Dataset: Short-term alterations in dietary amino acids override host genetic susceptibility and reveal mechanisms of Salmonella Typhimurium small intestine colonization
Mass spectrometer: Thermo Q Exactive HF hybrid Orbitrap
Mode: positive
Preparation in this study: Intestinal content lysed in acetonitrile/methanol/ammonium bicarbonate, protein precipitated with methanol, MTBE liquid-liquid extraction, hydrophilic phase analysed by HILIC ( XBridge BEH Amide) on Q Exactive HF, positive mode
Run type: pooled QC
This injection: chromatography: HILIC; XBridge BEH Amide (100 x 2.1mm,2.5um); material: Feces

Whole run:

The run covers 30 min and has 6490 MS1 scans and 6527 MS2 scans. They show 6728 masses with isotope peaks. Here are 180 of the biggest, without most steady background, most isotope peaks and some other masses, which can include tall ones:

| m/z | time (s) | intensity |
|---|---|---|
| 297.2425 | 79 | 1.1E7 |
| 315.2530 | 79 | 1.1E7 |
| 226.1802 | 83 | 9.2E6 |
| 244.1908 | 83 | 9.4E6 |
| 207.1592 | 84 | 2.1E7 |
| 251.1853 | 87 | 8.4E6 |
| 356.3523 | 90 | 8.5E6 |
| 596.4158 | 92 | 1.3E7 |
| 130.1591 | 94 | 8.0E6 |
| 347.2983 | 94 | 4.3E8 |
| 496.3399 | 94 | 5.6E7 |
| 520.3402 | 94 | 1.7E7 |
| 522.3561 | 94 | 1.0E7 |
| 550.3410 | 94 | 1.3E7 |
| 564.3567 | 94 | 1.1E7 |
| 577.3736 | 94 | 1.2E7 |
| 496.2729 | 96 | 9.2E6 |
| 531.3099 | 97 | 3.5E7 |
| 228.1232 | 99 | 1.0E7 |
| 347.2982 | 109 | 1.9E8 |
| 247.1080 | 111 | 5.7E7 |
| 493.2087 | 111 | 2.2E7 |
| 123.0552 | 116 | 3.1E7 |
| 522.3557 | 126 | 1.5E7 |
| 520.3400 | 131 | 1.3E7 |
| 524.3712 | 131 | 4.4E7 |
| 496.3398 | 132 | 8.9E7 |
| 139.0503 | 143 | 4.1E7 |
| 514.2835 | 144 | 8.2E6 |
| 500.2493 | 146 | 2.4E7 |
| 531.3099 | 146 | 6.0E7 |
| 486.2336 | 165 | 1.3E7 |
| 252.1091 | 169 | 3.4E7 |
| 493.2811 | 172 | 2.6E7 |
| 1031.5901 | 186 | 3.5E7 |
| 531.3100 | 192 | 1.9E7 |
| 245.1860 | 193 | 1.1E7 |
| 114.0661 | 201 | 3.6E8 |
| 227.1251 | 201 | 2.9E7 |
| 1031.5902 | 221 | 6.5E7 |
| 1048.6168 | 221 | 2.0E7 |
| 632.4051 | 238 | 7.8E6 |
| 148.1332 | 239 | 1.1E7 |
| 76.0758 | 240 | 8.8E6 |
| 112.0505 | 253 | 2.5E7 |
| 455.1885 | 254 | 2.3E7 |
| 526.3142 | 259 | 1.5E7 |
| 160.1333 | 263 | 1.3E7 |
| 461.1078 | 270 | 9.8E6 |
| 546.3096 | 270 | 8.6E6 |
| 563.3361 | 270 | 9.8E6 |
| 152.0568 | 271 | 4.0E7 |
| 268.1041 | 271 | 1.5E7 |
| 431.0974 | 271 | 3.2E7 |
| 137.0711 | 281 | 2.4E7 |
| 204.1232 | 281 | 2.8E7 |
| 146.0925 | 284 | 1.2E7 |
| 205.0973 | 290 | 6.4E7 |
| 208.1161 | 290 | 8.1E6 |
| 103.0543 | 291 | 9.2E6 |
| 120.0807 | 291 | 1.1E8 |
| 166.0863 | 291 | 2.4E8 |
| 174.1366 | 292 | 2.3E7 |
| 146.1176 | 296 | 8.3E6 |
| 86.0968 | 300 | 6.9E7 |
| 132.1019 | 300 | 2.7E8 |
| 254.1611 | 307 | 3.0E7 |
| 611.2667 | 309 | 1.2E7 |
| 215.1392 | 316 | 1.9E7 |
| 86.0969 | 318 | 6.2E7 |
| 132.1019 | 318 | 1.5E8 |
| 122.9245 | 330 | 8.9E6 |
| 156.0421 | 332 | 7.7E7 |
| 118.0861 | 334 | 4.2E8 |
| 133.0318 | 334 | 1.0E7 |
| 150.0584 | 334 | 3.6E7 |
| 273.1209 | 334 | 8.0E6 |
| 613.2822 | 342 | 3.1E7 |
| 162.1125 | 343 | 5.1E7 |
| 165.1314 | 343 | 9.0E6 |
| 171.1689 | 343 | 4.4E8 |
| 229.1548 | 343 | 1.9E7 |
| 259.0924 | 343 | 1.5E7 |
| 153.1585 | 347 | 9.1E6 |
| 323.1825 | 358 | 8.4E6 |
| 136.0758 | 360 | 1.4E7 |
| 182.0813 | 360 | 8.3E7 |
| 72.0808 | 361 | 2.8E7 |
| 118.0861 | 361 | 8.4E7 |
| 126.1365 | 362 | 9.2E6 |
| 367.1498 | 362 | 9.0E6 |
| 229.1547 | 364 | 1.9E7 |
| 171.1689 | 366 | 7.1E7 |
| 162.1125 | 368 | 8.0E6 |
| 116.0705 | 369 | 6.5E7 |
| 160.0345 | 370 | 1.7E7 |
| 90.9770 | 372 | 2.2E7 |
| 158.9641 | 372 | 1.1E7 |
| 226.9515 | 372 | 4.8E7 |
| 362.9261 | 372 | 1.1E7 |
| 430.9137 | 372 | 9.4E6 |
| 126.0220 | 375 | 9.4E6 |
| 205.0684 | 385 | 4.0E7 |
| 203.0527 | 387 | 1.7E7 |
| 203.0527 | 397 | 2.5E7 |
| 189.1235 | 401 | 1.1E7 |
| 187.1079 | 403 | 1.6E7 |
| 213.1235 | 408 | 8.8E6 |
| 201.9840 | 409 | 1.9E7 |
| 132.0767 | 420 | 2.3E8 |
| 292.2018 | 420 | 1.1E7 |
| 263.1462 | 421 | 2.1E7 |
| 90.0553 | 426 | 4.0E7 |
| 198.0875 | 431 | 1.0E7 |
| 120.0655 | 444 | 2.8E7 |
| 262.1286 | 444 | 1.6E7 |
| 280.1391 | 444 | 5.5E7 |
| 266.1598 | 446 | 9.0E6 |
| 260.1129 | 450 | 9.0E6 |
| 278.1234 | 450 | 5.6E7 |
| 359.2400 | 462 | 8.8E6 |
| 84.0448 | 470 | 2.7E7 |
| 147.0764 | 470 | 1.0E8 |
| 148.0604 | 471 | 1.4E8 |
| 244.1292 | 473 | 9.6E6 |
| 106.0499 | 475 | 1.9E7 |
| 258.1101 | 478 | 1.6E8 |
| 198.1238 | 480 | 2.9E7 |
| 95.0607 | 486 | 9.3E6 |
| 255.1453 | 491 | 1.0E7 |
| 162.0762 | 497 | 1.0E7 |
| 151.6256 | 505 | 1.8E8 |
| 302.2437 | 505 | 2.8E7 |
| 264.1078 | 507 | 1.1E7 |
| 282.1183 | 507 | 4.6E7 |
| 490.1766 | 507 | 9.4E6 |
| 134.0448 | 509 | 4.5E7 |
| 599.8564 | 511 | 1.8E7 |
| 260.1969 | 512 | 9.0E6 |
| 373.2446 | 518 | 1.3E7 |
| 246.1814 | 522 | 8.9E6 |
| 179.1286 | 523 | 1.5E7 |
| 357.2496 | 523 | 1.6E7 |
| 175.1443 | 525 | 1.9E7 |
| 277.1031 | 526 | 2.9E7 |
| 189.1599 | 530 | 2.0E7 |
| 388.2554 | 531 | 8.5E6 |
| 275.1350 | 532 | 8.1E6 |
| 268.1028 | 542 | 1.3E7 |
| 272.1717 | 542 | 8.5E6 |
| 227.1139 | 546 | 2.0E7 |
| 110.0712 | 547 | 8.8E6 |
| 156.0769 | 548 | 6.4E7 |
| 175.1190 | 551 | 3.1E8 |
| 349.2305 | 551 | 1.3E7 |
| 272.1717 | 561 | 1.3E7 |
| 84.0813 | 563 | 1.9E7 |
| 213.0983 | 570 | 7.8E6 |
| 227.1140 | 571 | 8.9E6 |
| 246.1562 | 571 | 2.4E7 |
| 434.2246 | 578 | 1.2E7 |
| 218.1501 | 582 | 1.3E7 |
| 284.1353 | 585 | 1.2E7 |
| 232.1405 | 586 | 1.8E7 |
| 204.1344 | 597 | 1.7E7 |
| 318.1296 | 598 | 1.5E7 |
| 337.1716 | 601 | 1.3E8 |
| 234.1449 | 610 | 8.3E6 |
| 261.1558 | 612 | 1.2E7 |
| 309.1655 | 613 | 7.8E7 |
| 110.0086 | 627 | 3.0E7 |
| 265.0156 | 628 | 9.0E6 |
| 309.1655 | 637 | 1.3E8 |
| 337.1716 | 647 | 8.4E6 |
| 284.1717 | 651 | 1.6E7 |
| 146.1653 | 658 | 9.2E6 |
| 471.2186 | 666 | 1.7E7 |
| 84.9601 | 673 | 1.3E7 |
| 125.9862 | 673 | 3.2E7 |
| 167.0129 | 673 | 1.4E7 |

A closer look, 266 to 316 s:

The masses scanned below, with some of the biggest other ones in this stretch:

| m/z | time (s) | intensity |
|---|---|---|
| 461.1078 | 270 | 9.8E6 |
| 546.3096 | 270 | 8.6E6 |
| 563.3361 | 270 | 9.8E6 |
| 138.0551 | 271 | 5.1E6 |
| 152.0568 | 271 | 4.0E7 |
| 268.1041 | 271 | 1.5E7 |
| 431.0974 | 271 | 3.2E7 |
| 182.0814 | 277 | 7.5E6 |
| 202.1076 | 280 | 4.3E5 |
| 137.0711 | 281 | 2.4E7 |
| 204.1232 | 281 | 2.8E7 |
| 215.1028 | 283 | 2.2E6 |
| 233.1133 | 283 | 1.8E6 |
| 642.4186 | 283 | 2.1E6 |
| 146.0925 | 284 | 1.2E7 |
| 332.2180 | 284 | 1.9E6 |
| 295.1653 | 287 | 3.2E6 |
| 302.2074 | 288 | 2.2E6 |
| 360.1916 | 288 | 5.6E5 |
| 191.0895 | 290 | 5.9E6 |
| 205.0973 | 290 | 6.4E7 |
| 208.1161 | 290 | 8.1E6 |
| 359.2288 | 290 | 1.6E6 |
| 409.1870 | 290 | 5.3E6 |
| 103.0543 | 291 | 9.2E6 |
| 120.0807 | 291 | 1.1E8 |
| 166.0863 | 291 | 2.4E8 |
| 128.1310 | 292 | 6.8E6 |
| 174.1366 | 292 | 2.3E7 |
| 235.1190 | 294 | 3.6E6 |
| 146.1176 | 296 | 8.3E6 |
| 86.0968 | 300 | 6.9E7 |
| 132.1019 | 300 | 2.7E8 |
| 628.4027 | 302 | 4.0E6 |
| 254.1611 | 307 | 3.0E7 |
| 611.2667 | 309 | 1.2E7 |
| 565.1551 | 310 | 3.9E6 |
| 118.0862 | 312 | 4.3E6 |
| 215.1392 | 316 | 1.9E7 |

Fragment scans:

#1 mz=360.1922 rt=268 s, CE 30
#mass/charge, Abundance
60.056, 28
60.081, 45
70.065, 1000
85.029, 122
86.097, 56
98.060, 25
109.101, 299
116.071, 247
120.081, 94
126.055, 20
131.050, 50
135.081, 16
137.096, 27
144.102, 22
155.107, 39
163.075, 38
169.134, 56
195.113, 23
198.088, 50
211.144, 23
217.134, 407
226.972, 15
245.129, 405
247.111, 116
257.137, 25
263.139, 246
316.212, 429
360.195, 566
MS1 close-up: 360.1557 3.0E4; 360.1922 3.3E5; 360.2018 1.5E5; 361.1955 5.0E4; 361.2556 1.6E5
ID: Fragments with one fitting formula: 169.134 C9H17N2O+, 120.081 C8H10N+, 116.071 C5H10NO2+, 109.101 C8H13+, 86.097 C5H12N+, 85.029 C4H5O2+, 70.065 C4H8N+. Possible markers: 70.065 (proline immonium). No confident formula. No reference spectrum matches.

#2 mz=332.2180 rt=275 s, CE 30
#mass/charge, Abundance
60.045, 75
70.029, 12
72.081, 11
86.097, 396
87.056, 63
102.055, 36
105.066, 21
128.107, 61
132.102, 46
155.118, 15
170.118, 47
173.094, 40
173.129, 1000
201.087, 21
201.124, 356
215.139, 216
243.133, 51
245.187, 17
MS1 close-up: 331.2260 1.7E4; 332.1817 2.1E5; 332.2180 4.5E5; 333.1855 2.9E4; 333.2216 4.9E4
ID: Likely formula C15H29N3O5 ([M+H]+, ion C15H30N3O5+). Class: Carboxylic acids and derivatives.
Chance of each structure for C15H29N3O5 [M+H]+: Ser-Ile-Ile, CCC(C)C(NC(=O)C(NC(=O)C(N)CO)C(C)CC)C(=O)O (16%) | Ser-Ile-Leu, CCC(C)C(NC(=O)C(N)CO)C(=O)NC(CC(C)C)C(=O)O (10%) | Ser-Leu-Leu, CC(C)CC(NC(=O)C(CC(C)C)NC(=O)C(N)CO)C(=O)O (4%) | Ser-Leu-Ile, CCC(C)C(NC(=O)C(CC(C)C)NC(=O)C(N)CO)C(=O)O (4%) | not listed (66%)
Assigned peaks: 60.045 C2H6NO+ | 86.097 C5H12N+ | 87.056 C3H7N2O+ | 128.107 C7H14NO+ | 132.102 C6H14NO2+ | 170.118 C9H16NO2+ | 173.129 C8H17N2O2+ | 201.124 C9H17N2O3+ | 215.139 C10H19N2O3+ | 243.133 C11H19N2O4+ (C4H11NO lost)

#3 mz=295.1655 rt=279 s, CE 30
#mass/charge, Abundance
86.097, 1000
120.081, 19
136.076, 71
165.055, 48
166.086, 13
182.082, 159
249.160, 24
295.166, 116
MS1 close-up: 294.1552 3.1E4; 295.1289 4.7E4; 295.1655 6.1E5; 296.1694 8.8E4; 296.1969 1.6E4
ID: Tentatively H-Leu-Tyr-OH, CC(C)CC(N)C(=O)NC(Cc1ccc(O)cc1)C(=O)O or a related isomer (C15H22N2O4, [M+H]+). Class: Carboxylic acids and derivatives.
Assigned peaks: 86.097 C5H12N+ | 136.076 C8H10NO+ | 165.055 C9H9O3+ | 182.082 C9H12NO3+ | 295.166 C15H23N2O4+ precursor

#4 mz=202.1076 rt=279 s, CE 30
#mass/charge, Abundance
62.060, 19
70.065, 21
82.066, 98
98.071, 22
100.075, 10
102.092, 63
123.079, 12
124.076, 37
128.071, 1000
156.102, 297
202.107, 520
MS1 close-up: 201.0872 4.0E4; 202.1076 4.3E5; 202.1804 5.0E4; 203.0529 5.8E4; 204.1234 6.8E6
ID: Likely formula C9H15NO4 ([M+H]+, ion C9H16NO4+). Class: Carboxylic acids and derivatives.
Chance of each structure for C9H15NO4 [M+H]+: 1-(3-methoxy-3-oxopropyl)pyrrolidine-2-carboxylic acid, COC(=O)CCN1CCCC1C(=O)O (40%) | 1-(2-carboxypropyl)pyrrolidine-2-carboxylic acid, CC(CN1CCCC1C(=O)O)C(=O)O (7%) | not listed (53%)
Assigned peaks: 82.066 C5H8N+ | 102.092 C5H12NO+ | 128.071 C6H10NO2+ (C3H6O2 lost) | 156.102 C8H14NO2+ (CH2O2 lost) | 202.107 C9H16NO4+ precursor

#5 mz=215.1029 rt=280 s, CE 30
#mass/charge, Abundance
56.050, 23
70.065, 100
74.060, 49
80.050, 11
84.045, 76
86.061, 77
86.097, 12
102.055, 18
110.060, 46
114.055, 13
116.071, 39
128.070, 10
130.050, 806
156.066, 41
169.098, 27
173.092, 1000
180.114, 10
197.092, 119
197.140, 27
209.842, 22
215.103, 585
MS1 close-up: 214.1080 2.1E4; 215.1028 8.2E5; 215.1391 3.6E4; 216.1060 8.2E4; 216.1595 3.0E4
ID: Composition C9H15N2O4+; not identified further.
Assigned peaks: 70.065 C4H8N+ | 74.060 C3H8NO+ | 84.045 C4H6NO+ | 86.061 C4H8NO+ | 110.060 C6H8NO+ | 130.050 C5H8NO3+ (C4H7NO lost) | 156.066 C7H10NO3+ (C2H5NO lost) | 173.092 C7H13N2O3+ (C2H2O lost) | 197.092 C9H13N2O3+ (H2O lost) | 215.103 C9H15N2O4+ precursor

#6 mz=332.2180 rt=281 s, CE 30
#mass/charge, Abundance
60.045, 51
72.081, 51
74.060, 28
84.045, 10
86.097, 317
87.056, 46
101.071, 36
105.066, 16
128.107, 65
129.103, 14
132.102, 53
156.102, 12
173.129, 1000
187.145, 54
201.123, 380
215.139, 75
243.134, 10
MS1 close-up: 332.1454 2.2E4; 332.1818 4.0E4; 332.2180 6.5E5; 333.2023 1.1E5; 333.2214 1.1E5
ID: Likely formula C15H29N3O5 ([M+H]+, ion C15H30N3O5+).
Chance of each structure for C15H29N3O5 [M+H]+: Ser-Ile-Ile, CCC(C)C(NC(=O)C(NC(=O)C(N)CO)C(C)CC)C(=O)O (16%) | Ser-Ile-Leu, CCC(C)C(NC(=O)C(N)CO)C(=O)NC(CC(C)C)C(=O)O (10%) | Ser-Leu-Leu, CC(C)CC(NC(=O)C(CC(C)C)NC(=O)C(N)CO)C(=O)O (4%) | Ser-Leu-Ile, CCC(C)C(NC(=O)C(CC(C)C)NC(=O)C(N)CO)C(=O)O (4%) | not listed (66%)
Assigned peaks: 60.045 C2H6NO+ | 72.081 C4H10N+ | 86.097 C5H12N+ | 87.056 C3H7N2O+ | 128.107 C7H14NO+ | 132.102 C6H14NO2+ | 173.129 C8H17N2O2+ | 187.145 C9H19N2O2+ | 201.123 C9H17N2O3+ | 215.139 C10H19N2O3+

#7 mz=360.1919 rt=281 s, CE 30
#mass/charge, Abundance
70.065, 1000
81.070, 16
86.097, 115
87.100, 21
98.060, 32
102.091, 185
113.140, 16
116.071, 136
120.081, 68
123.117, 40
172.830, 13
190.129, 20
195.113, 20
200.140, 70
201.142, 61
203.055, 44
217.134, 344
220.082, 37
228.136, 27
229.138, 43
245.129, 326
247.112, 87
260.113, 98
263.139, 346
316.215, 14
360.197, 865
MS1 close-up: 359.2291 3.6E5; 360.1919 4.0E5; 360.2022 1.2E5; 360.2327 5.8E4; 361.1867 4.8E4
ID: Tentative formulas, best first: C19H26N3O4+ 0.75. The first would be C19H25N3O4 as [M+H]+. If C19H26N3O4+: assigned ions: 263.139 C14H19N2O3+, 247.112 C18H15O+, 245.129 C14H17N2O2+, 217.134 C13H17N2O+, 200.140 C9H18N3O2+, 120.081 C8H10N+, 116.071 C5H10NO2+, 102.091 C5H12NO+, 86.097 C5H12N+, 70.065 C4H8N+. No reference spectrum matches.

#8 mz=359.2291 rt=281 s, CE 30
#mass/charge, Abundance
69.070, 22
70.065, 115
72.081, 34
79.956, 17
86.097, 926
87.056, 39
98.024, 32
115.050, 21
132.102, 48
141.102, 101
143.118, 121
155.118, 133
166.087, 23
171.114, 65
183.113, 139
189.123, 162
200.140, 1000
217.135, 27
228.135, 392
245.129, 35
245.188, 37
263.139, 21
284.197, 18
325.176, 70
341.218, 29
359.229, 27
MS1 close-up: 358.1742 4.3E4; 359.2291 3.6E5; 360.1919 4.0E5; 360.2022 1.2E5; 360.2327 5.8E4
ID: Likely formula C16H30N4O5 ([M+H]+, ion C16H31N4O5+).
Chance of each structure for C16H30N4O5 [M+H]+: Asn-Ile-Ile, CCC(C)C(NC(=O)C(NC(=O)C(N)CC(N)=O)C(C)CC)C(=O)O (10%) | Asn-Ile-Leu, CCC(C)C(NC(=O)C(N)CC(N)=O)C(=O)NC(CC(C)C)C(=O)O (4%) | Asn-Leu-Ile, CCC(C)C(NC(=O)C(CC(C)C)NC(=O)C(N)CC(N)=O)C(=O)O (4%) | not listed (82%)
Assigned peaks: 70.065 C4H8N+ | 86.097 C5H12N+ | 132.102 C6H14NO2+ | 141.102 C7H13N2O+ | 143.118 C7H15N2O+ | 155.118 C8H15N2O+ | 171.114 C8H15N2O2+ | 183.113 C9H15N2O2+ | 189.123 C8H17N2O3+ | 200.140 C9H18N3O2+ | 228.135 C10H18N3O3+ | 359.229 C16H31N4O5+ precursor

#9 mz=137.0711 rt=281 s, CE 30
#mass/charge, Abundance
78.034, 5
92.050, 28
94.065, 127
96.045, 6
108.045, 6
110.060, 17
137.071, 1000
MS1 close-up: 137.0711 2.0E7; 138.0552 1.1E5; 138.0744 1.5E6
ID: C7H9N2O, seen as [M]+. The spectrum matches 1-Methylnicotinamide, c1(C(=N)O)ccc[n+](C)c1 (MSI level 2). Class: Organoheterocyclic compounds / Pyridines and derivatives.
Assigned peaks: 92.050 C6H6N+ (CH3NO lost) | 94.065 C6H8N+ (HNCO lost) | 96.045 C5H6NO+ (C2H3N lost) | 108.045 C6H6NO+ (CH3N lost) | 110.060 C6H8NO+ (HCN lost) | 137.071 C7H9N2O+ precursor

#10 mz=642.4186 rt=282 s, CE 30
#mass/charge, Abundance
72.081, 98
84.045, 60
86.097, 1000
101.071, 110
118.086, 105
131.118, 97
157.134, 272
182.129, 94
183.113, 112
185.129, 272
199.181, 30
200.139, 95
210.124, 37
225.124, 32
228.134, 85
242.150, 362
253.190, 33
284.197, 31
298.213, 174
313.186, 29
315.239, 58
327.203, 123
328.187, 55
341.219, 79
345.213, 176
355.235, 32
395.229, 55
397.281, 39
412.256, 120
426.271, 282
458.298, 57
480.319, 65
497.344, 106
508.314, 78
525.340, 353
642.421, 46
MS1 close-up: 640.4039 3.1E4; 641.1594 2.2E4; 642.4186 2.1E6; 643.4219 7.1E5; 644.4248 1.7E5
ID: Likely formula C30H55N7O8 ([M+H]+, ion C30H56N7O8+). Class: Carboxylic acids and derivatives.
Assigned peaks: 72.081 C4H10N+ | 84.045 C4H6NO+ | 86.097 C5H12N+ | 101.071 C4H9N2O+ | 118.086 C5H12NO2+ | 131.118 C6H15N2O+ | 157.134 C8H17N2O+ | 182.129 C9H16N3O+ | 183.113 C9H15N2O2+ | 185.129 C9H17N2O2+ | 200.139 C9H18N3O2+ | 228.134 C10H18N3O3+ | 242.150 C11H20N3O3+ | 298.213 C15H28N3O3+ | 315.239 C15H31N4O3+ | 327.203 C15H27N4O4+ | 328.187 C15H26N3O5+ | 341.219 C16H29N4O4+ | 345.213 C15H29N4O5+ | 395.229 C19H31N4O5+ | 412.256 C19H34N5O5+ | 426.271 C20H36N5O5+ | 458.298 C21H40N5O6+ | 480.319 C24H42N5O5+ | 497.344 C24H45N6O5+ | 508.314 C25H42N5O6+ | 525.340 C25H45N6O6+ | 642.421 C30H56N7O8+ precursor

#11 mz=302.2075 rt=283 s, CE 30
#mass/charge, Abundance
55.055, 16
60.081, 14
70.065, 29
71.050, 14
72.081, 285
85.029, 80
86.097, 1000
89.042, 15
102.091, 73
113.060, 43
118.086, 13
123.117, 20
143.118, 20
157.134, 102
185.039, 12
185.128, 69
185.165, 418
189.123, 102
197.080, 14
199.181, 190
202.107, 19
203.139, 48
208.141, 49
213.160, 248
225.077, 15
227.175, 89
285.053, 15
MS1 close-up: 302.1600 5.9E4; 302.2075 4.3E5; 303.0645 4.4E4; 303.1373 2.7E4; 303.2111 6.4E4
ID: Tentatively Ile-Val-Ala, CCC(C)C(N)C(=O)NC(C(=O)NC(C)C(=O)O)C(C)C or a related isomer (C14H27N3O4, [M+H]+).
Chance of each structure for C14H27N3O4 [M+H]+: Ile-Val-Ala, CCC(C)C(N)C(=O)NC(C(=O)NC(C)C(=O)O)C(C)C (24%) | Val-Ile-Ala, CCC(C)C(NC(=O)C(N)C(C)C)C(=O)NC(C)C(=O)O (4%) | Leu-Val-Ala, CC(C)CC(N)C(=O)NC(C(=O)NC(C)C(=O)O)C(C)C (3%) | not listed (69%)
Assigned peaks: 72.081 C4H10N+ | 85.029 C4H5O2+ | 86.097 C5H12N+ | 102.091 C5H12NO+ | 113.060 C6H9O2+ | 157.134 C8H17N2O+ | 185.128 C9H17N2O2+ | 185.165 C10H21N2O+ | 189.123 C8H17N2O3+ | 199.181 C11H23N2O+ | 203.139 C9H19N2O3+ (C5H9NO lost) | 213.160 C11H21N2O2+ (C3H7NO2 lost) | 227.175 C12H23N2O2+ (C2H5NO2 lost)

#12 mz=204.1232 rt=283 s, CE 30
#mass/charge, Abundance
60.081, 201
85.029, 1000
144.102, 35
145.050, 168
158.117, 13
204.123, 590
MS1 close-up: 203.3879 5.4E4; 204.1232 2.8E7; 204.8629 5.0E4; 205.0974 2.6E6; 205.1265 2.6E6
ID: Composition C9H18NO4+; not identified further. Class: Carboxylic acids and derivatives.
Assigned peaks: 60.081 C3H10N+ | 85.029 C4H5O2+ | 145.050 C6H9O4+ (C3H9N lost) | 204.123 C9H18NO4+ precursor

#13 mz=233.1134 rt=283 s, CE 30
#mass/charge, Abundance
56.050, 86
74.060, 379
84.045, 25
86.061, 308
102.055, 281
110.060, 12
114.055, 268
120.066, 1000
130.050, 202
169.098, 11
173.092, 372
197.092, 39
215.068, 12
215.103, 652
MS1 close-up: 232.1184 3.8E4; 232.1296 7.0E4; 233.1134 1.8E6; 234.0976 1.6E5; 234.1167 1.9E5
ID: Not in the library, but it fragments like Glu-Thr (CC(O)C(N=C(O)C(N)CCC(=O)O)C(=O)O) offset by -15.9949 = -O. That gives C9H16N2O5 ([M+H]+). The scaffold is a hypothesis.
Assigned peaks: 56.050 C3H6N+ | 74.060 C3H8NO+ | 84.045 C4H6NO+ | 86.061 C4H8NO+ | 102.055 C4H8NO2+ | 114.055 C5H8NO2+ | 120.066 C4H10NO3+ | 130.050 C5H8NO3+ | 169.098 C8H13N2O2+ (CH2O2 + H2O lost) | 197.092 C9H13N2O3+ (2 H2O lost) | 215.103 C9H15N2O4+ (H2O lost)

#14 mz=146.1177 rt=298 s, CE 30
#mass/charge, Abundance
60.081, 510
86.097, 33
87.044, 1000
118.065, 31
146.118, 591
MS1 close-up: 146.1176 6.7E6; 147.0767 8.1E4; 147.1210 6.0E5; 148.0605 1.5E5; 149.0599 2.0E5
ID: [M]+ of C7H16NO2; best candidate, uncertain: Deoxycarnitine, C[N+](C)(C)CCCC(=O)O.
Chance of each structure for C7H16NO2 [M]+: Deoxycarnitine, C[N+](C)(C)CCCC(=O)O (67%) | Acetylcholine, CC(=O)OCC[N+](C)(C)C (16%) | not listed (17%)
Assigned peaks: 60.081 C3H10N+ (C4H6O2 lost) | 87.044 C4H7O2+ (C3H9N lost) | 146.118 C7H16NO2+ precursor

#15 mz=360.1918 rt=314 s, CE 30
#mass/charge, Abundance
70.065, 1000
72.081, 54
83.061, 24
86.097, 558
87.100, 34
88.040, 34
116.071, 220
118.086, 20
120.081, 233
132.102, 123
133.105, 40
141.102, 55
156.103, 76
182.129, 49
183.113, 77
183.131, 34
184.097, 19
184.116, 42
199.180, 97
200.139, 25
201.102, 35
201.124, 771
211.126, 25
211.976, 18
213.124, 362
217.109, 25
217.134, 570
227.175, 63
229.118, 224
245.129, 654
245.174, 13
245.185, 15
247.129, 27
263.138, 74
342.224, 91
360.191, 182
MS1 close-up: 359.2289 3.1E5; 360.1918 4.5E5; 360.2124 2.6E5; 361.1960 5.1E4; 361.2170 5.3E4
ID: Tentatively Pro-Phe-Pro, O=C(NC(Cc1ccccc1)C(=O)N1CCCC1C(=O)O)C1CCCN1 or a related isomer (C19H25N3O4, [M+H]+). Class: Polypeptides.
Chance of each structure for C19H25N3O4 [M+H]+: Pro-Phe-Pro, O=C(NC(Cc1ccccc1)C(=O)N1CCCC1C(=O)O)C1CCCN1 (40%) | Phe-Pro-Pro, NC(Cc1ccccc1)C(=O)N1CCCC1C(=O)N1CCCC1C(=O)O (5%) | not listed (55%)
Assigned peaks: 70.065 C4H8N+ | 72.081 C4H10N+ | 86.097 C5H12N+ | 116.071 C5H10NO2+ | 120.081 C8H10N+ | 132.102 C6H14NO2+ | 141.102 C7H13N2O+ | 156.103 C8H14NO2+ | 182.129 C9H16N3O+ | 183.113 C9H15N2O2+ | 201.124 C9H17N2O3+ | 213.124 C10H17N2O3+ | 217.134 C13H17N2O+ | 229.118 C10H17N2O4+ | 245.129 C14H17N2O2+ | 263.138 C14H19N2O3+ (C5H7NO lost) | 360.191 C19H26N3O4+ precursor

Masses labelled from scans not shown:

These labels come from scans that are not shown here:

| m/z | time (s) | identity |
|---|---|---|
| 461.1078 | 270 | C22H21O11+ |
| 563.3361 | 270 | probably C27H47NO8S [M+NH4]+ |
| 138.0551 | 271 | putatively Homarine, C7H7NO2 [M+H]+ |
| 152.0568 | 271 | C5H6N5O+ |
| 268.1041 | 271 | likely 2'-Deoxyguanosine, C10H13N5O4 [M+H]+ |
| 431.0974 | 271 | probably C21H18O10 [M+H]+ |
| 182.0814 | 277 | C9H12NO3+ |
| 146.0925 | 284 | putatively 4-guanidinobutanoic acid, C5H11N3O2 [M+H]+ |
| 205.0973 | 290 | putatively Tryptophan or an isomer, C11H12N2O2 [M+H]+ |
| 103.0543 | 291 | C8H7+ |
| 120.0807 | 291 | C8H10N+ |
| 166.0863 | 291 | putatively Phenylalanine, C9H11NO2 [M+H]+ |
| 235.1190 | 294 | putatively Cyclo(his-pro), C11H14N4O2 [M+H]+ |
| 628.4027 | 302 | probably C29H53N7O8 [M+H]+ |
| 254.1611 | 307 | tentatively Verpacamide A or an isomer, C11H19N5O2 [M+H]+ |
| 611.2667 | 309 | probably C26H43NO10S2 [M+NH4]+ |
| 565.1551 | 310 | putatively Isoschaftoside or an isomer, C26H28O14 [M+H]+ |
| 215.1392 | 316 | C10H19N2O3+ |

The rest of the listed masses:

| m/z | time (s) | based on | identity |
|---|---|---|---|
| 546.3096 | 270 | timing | probably [M+H]+ of the molecule that gives 563.3361 (C27H47NO8S) |
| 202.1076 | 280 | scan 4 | probably C9H15NO4 [M+H]+ |
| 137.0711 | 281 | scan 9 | putatively 1-Methylnicotinamide, C7H9N2O [M]+ |
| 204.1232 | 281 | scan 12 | C9H18NO4+ |
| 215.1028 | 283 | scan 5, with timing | probably [M+H-H2O]+ of the molecule that gives 233.1133 (C9H16N2O5) |
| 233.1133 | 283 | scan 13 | probably C9H16N2O5 [M+H]+ |
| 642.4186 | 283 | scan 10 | probably C30H55N7O8 [M+H]+ |
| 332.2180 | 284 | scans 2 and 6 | probably C15H29N3O5 [M+H]+ |
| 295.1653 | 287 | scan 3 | tentatively H-Leu-Tyr-OH or an isomer, C15H22N2O4 [M+H]+ |
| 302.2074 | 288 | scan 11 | tentatively Ile-Val-Ala or an isomer, C14H27N3O4 [M+H]+ |
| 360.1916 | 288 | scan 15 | tentatively Pro-Phe-Pro or an isomer, C19H25N3O4 [M+H]+ |
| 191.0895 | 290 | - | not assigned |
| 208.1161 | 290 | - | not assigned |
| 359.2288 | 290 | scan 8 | probably C16H30N4O5 [M+H]+ |
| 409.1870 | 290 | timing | probably [2M+H]+ of the molecule that gives 205.0973 (putatively Tryptophan or an isomer) |
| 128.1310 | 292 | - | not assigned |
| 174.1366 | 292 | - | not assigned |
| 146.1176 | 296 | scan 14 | tentatively Deoxycarnitine, C7H16NO2 [M]+ |
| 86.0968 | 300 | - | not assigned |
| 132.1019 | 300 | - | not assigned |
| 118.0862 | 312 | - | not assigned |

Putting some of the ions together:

- At 270 s, 2 masses probably come from one molecule, C27H47NO8S: 563.3361 [M+NH4]+ and 546.3096 [M+H]+.
- At 283 s, 2 masses probably come from one molecule, C9H16N2O5: 233.1133 [M+H]+ and 215.1028 [M+H-H2O]+.
- At 290 s, 2 masses probably come from one molecule, putatively Tryptophan or an isomer (C11H12N2O2): 205.0973 [M+H]+ and 409.1870 [2M+H]+.